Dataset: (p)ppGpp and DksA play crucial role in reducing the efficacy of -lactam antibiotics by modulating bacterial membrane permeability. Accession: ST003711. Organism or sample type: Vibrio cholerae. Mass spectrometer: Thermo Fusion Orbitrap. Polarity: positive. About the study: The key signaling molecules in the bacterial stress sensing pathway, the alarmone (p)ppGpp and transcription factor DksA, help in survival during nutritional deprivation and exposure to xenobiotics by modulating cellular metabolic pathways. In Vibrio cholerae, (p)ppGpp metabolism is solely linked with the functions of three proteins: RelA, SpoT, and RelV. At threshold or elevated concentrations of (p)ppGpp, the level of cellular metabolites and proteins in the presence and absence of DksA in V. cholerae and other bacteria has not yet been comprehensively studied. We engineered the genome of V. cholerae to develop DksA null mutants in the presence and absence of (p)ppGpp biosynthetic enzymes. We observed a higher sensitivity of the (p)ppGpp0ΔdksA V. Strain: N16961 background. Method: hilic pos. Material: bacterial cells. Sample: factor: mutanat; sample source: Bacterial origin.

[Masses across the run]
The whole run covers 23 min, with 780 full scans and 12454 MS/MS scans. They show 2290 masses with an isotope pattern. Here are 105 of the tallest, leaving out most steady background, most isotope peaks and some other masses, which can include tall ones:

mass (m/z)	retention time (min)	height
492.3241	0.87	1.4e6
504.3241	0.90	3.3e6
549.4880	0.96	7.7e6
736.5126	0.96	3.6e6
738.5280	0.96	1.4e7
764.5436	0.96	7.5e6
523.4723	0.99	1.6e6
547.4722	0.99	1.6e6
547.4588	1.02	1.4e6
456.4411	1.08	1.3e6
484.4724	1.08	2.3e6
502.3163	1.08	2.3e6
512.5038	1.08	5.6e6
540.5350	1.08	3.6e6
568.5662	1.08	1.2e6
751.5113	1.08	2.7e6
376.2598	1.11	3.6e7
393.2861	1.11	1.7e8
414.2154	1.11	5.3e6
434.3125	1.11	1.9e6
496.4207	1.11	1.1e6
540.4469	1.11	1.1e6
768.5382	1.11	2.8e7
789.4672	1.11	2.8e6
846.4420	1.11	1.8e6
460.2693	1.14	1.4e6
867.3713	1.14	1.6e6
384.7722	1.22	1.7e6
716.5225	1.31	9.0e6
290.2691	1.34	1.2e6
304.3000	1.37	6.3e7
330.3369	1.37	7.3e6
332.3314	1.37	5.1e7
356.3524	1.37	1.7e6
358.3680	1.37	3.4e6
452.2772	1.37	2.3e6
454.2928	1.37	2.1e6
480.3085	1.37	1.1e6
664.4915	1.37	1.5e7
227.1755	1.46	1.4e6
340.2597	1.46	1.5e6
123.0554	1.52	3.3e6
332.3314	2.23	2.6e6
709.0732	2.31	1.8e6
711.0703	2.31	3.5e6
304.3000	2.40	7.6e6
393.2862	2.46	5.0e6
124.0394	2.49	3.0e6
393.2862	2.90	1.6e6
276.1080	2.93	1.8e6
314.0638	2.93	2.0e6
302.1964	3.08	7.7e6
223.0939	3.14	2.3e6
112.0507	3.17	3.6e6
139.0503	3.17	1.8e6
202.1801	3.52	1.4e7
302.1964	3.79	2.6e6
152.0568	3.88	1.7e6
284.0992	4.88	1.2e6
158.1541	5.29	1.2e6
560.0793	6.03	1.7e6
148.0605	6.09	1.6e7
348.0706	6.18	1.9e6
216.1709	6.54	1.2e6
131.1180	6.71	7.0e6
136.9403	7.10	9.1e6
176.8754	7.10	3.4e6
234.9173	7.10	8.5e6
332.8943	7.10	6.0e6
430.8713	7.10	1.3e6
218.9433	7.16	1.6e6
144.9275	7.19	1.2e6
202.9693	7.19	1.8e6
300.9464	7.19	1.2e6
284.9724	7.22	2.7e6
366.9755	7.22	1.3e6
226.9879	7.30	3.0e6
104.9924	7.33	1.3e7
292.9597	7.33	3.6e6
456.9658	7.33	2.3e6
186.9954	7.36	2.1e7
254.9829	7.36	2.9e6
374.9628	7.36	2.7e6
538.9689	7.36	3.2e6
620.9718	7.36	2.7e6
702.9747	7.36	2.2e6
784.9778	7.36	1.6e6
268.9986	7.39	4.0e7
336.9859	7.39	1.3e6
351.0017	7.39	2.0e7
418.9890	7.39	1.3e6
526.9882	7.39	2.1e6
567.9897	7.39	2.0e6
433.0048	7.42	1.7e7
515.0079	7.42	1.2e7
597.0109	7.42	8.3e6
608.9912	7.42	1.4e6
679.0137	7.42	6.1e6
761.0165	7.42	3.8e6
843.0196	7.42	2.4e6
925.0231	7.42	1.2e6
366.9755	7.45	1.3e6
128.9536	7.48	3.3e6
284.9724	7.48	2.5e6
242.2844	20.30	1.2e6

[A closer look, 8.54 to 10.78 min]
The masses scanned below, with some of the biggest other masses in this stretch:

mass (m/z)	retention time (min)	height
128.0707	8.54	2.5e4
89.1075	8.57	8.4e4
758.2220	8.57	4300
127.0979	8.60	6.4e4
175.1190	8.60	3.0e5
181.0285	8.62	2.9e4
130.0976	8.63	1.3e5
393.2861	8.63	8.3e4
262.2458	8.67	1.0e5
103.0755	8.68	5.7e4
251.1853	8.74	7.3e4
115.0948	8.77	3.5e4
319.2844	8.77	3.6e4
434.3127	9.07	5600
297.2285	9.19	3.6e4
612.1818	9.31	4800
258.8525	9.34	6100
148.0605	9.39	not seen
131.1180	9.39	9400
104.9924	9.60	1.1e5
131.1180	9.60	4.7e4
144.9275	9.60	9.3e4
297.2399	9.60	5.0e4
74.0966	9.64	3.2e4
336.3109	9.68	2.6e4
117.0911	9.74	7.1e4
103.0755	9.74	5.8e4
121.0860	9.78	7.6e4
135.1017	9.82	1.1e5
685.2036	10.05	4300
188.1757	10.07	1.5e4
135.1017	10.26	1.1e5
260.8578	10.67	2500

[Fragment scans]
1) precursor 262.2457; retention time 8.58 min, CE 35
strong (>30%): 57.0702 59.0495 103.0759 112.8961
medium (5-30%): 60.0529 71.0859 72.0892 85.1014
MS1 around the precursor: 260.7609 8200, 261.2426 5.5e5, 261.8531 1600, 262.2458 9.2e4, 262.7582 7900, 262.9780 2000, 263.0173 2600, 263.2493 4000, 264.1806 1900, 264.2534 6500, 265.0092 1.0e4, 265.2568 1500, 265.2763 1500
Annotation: Ion C15H33O3+, likely [M+H]+ of C15H32O3; structure open. Class: Organooxygen compounds. The selected precursor is its M+1 isotope peak.

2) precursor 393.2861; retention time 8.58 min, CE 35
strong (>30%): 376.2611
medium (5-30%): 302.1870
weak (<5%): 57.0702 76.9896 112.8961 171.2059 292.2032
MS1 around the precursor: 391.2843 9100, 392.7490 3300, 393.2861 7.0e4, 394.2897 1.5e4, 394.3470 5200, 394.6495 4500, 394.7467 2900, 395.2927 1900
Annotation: [M+NH4]+ of C21H33N3O3; a weak lead is CC(C)(C)C(=O)Nc1cc(NC(=O)C(C)(C)C)cc(NC(=O)C(C)(C)C)c1 or something close to it.
Possible structures for C21H33N3O3 [M+NH4]+ (probability): CC(C)(C)C(=O)Nc1cc(NC(=O)C(C)(C)C)cc(NC(=O)C(C)(C)C)c1 43%; something else 57%
Peak assignments: 57.0702: C4H9+; 376.2611: C21H34N3O3+ (loss of NH3)

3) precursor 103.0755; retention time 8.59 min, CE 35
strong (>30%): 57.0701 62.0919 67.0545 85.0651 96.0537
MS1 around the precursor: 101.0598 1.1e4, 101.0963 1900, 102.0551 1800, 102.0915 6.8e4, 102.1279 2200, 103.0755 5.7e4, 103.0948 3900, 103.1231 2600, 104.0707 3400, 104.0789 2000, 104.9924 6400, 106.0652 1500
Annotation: Ion C5H11O2+, likely [M+H]+ of C5H10O2; structure open.
Possible structures for C5H10O2 [M+H]+ (probability): 3-hydroxy-3-methyl-2-butanone, CC(=O)C(C)(C)O 15%; 3-methylbut-3-ene-2,2-diol, C=C(C)C(C)(O)O 6%; 1,2-dimethylcyclopropane-1,2-diol, CC1(O)CC1(C)O 4%; 2-methyloxolan-3-ol, CC1OCCC1O 4%; something else 71%
Peak assignments: 57.0701: C4H9+ (loss of CH2O2); 67.0545: C5H7+ (loss of 2 H2O); 85.0651: C5H9O+ (loss of H2O)

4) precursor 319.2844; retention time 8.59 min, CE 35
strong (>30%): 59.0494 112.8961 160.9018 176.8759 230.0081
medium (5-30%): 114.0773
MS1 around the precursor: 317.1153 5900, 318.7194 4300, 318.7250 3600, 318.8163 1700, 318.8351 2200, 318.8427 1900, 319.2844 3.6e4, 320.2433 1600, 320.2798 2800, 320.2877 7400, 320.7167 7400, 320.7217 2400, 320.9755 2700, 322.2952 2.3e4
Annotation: Ion formula probably C18H39O4+. Another ion of the same compound would help confirm this. Some main peaks are unassigned, so the spectrum may be mixed.

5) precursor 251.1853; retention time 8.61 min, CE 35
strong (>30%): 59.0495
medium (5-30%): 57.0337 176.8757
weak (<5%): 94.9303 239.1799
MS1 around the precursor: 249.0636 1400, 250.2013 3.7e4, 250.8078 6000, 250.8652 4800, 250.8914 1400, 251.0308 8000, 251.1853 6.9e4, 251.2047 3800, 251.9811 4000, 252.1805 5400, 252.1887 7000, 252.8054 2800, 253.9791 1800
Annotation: Tentatively Tetrapropylene glycol, CC(O)COC(C)COC(C)COC(C)CO (C12H26O5, [M+H]+).
Possible structures for C12H26O5 [M+H]+ (probability): Tetrapropylene glycol, CC(O)COC(C)COC(C)COC(C)CO 53%; CC(O)COC(C)COCC(C)OCC(C)O 6%; 1-[2-[2-(2-hydroxypropoxy)propoxy]propoxy]propan-2-ol, CC(O)COCC(C)OCC(C)OCC(C)O 5%; CC(O)COCC(C)OC(C)COCC(C)O 5%; 3-[3-[3-(3-hydroxypropoxy)propoxy]propoxy]propan-1-ol, OCCCOCCCOCCCOCCCO 5%; something else 26%
Peak assignments: 57.0337: C3H5O+; 59.0495: C3H7O+

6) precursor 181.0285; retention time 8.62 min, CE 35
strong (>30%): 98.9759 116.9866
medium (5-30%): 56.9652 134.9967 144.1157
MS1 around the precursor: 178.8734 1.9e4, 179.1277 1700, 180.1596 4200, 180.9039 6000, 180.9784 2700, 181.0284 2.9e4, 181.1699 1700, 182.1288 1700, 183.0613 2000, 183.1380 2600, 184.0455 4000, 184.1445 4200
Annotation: Reads as inorganic or metal-containing ion.

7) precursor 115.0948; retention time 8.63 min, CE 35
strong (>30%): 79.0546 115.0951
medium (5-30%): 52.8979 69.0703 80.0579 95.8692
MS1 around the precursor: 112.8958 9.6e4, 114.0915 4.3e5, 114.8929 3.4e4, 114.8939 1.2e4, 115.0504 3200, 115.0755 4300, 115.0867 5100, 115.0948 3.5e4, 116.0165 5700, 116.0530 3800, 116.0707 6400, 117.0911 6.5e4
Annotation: The ion is C6H12NO+. The selected precursor is its M+1 isotope peak. The spectrum may be mixed.

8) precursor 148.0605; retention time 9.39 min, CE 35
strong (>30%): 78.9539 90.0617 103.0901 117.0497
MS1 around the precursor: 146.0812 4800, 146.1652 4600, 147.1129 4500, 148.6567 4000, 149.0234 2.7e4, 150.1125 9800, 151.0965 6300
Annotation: The ion is C5H10NO4+. Some main peaks are unassigned, so the spectrum may be mixed.

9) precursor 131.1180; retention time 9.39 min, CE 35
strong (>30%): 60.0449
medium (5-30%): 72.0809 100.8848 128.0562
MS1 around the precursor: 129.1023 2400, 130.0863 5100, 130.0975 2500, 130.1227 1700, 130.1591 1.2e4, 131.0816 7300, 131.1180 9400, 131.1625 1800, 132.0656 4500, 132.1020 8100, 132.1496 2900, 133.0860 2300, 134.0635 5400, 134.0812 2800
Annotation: Ion C6H15N2O+, likely [M+H]+ of C6H14N2O; structure open.
Possible structures for C6H14N2O [M+H]+ (probability): N-acetylputrescine, CC(=O)NCCCCN 36%; N-[1-(dimethylamino)ethyl]acetamide, CC(=O)NC(C)N(C)C 3%; something else 61%
Peak assignments: 60.0449: C2H6NO+ (loss of C4H9N); 72.0809: C4H10N+ (loss of C2H5NO)

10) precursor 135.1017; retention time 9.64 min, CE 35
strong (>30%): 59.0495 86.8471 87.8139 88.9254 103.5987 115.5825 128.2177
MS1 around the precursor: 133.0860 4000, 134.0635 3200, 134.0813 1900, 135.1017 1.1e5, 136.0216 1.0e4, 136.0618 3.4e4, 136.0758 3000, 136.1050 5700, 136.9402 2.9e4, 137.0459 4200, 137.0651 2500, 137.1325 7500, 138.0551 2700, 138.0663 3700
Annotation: The ion is C6H15O3+. This scan alone may not settle the call. Some main peaks are unassigned, so the spectrum may be mixed.

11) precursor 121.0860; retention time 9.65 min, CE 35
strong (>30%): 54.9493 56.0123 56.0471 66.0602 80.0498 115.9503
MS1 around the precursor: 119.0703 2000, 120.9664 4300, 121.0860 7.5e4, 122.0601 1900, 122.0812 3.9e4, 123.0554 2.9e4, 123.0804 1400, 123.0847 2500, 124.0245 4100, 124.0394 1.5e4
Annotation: Ion C5H13O3+, likely [M+H]+ of C5H12O3; structure open. Some main peaks are unassigned, so the spectrum may be mixed.

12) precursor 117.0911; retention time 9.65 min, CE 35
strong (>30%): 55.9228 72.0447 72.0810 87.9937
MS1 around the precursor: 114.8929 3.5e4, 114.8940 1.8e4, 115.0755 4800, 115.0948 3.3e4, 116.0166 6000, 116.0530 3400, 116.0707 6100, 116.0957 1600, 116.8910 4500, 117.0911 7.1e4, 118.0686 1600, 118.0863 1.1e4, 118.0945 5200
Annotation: Ion C6H13O2+, likely [M+H]+ of C6H12O2; structure open. Some main peaks are unassigned, so the spectrum may be mixed.

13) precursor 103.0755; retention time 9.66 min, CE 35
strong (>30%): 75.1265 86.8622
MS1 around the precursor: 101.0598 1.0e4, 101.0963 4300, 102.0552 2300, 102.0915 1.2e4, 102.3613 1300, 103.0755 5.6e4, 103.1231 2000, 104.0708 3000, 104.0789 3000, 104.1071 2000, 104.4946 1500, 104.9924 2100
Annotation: The ion is C5H11O2+. This scan alone may not settle the call. Some main peaks are unassigned, so the spectrum may be mixed.

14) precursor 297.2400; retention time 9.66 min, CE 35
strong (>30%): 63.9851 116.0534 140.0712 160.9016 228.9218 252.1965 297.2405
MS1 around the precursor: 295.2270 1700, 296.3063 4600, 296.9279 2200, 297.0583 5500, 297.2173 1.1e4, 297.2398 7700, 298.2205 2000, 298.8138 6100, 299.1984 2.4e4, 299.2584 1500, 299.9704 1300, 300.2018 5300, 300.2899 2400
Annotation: The ion is C16H34NaO3+. Another ion of the same compound would help confirm this. Some main peaks are unassigned, so the spectrum may be mixed. The spectrum may be mixed.

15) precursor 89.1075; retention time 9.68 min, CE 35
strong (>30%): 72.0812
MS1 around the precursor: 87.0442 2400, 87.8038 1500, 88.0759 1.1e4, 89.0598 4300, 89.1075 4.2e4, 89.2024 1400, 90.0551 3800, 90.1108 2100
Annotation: Likely Putrescine, NCCCCN (C4H12N2, [M+H]+). Class: Organonitrogen compounds. This scan alone may not settle the call.
Possible structures for C4H12N2 [M+H]+ (probability): Putrescine, NCCCCN 89%; something else 11%
Peak assignments: 72.0812: C4H10N+ (loss of NH3)

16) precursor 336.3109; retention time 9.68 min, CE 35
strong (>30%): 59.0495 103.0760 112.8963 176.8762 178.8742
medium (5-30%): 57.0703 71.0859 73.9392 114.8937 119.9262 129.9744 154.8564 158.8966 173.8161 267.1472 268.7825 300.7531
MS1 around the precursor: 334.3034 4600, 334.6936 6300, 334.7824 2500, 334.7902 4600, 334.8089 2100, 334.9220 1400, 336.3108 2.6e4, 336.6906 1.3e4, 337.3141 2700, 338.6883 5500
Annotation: Ion formula probably C18H42NO4+. This scan alone may not settle the call. Some main peaks are unassigned, so the spectrum may be mixed.

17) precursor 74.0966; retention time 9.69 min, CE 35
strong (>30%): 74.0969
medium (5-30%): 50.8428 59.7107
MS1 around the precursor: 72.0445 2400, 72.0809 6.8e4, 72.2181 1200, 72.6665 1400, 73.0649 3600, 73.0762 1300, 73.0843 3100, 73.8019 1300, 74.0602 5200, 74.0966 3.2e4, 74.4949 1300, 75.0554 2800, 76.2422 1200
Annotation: The ion is C4H12N+. This scan alone may not settle the call.

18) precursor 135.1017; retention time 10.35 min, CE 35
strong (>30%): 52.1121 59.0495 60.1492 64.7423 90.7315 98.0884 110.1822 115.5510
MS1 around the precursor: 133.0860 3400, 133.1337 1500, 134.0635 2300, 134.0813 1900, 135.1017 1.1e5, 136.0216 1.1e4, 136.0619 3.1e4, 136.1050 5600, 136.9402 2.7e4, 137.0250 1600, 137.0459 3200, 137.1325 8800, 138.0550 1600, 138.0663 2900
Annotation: The ion is C6H15O3+. This scan alone may not settle the call. Some main peaks are unassigned, so the spectrum may be mixed.

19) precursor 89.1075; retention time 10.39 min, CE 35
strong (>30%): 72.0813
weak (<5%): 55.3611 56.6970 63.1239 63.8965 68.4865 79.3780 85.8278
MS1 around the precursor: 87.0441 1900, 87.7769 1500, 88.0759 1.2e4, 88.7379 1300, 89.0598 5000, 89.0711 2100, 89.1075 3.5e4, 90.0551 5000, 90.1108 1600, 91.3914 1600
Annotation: Ion C4H13N2+, likely [M+H]+ of C4H12N2; structure open. Class: Organonitrogen compounds. This scan alone may not settle the call.
Peak assignments: 72.0813: C4H10N+ (loss of NH3)

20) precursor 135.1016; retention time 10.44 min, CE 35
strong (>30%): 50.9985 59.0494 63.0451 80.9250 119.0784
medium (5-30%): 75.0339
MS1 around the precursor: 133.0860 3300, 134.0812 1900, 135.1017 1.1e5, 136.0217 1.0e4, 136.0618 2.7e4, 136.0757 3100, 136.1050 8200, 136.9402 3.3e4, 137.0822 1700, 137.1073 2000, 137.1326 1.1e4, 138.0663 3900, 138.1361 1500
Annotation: Ion C6H15O3+, likely [M+H]+ of C6H14O3; structure open.
Possible structures for C6H14O3 [M+H]+ (probability): 1,2,6-Hexanetriol, OCCCCC(O)CO 43%; Diglyme, COCCOCCOC 11%; poly(propylene glycol) macromolecule, CC(O)COC(C)CO 6%; something else 40%
Peak assignments: 59.0494: C3H7O+ (loss of C3H8O2); 63.0451: C2H7O2+ (loss of C4H8O)

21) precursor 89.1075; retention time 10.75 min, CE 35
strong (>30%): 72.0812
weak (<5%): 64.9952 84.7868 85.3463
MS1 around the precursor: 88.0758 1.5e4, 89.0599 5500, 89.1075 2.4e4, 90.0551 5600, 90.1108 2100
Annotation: Ion C4H13N2+, likely [M+H]+ of C4H12N2; structure open. This scan alone may not settle the call.
Possible structures for C4H12N2 [M+H]+ (probability): Putrescine, NCCCCN 33%; 1,1-Dimethylethylenediamine, CN(C)CCN 4%; N-Ethylethylenediamine, CCNCCN 4%; something else 59%
Peak assignments: 72.0812: C4H10N+ (loss of NH3)

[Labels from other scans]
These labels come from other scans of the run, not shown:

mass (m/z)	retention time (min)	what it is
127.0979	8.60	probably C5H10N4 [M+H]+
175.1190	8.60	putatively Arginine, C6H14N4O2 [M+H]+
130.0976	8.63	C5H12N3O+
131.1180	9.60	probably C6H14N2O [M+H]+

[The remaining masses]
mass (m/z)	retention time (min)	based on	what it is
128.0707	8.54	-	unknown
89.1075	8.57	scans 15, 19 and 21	likely Putrescine, C4H12N2 [M+H]+
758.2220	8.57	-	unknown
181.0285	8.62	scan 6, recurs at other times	probably an inorganic or metal-containing ion (perhaps background, or a peak's tail)
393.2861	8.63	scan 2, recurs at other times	tentatively CC(C)(C)C(=O)Nc1cc(NC(=O)C(C)(C)C)cc(NC(=O)C(C)(C)C)c1 or an isomer, C21H33N3O3 [M+NH4]+, usually a lab contaminant (perhaps background, or a peak's tail)
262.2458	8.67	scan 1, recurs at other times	perhaps an isotope peak of C15H33O3+ (perhaps background, or a peak's tail)
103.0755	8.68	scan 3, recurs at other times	probably C5H10O2 [M+H]+ (perhaps background, or a peak's tail)
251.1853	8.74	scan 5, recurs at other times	tentatively Tetrapropylene glycol, C12H26O5 [M+H]+, usually a lab contaminant (perhaps background, or a peak's tail)
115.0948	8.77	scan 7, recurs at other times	perhaps an isotope peak of C6H12NO+ (perhaps background, or a peak's tail)
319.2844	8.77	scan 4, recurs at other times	tentatively C18H39O4+ (the spectrum may be mixed) (perhaps background, or a peak's tail)
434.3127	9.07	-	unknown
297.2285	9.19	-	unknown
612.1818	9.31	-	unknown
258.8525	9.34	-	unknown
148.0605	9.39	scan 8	probably C5H10NO4+ (the spectrum may be mixed) (not in the survey scan, so doubtful)
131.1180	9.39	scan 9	probably C6H14N2O [M+H]+
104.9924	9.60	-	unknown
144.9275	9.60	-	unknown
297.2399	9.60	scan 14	probably C16H34NaO3+ (the spectrum may be mixed)
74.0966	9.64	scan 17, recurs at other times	probably C4H12N+ (perhaps background, or a peak's tail)
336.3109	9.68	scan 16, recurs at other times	tentatively C18H42NO4+ (the spectrum may be mixed) (perhaps background, or a peak's tail)
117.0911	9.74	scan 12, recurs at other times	probably C6H12O2 [M+H]+ (the spectrum may be mixed) (perhaps background, or a peak's tail)
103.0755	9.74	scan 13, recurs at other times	probably C5H11O2+ (the spectrum may be mixed) (perhaps background, or a peak's tail)
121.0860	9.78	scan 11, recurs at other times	probably C5H12O3 [M+H]+ (the spectrum may be mixed) (perhaps background, or a peak's tail)
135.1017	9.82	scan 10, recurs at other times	probably C6H15O3+ (the spectrum may be mixed) (perhaps background, or a peak's tail)
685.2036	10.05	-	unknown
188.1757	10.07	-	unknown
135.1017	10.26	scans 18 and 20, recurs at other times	probably C6H14O3 [M+H]+ (perhaps background, or a peak's tail)
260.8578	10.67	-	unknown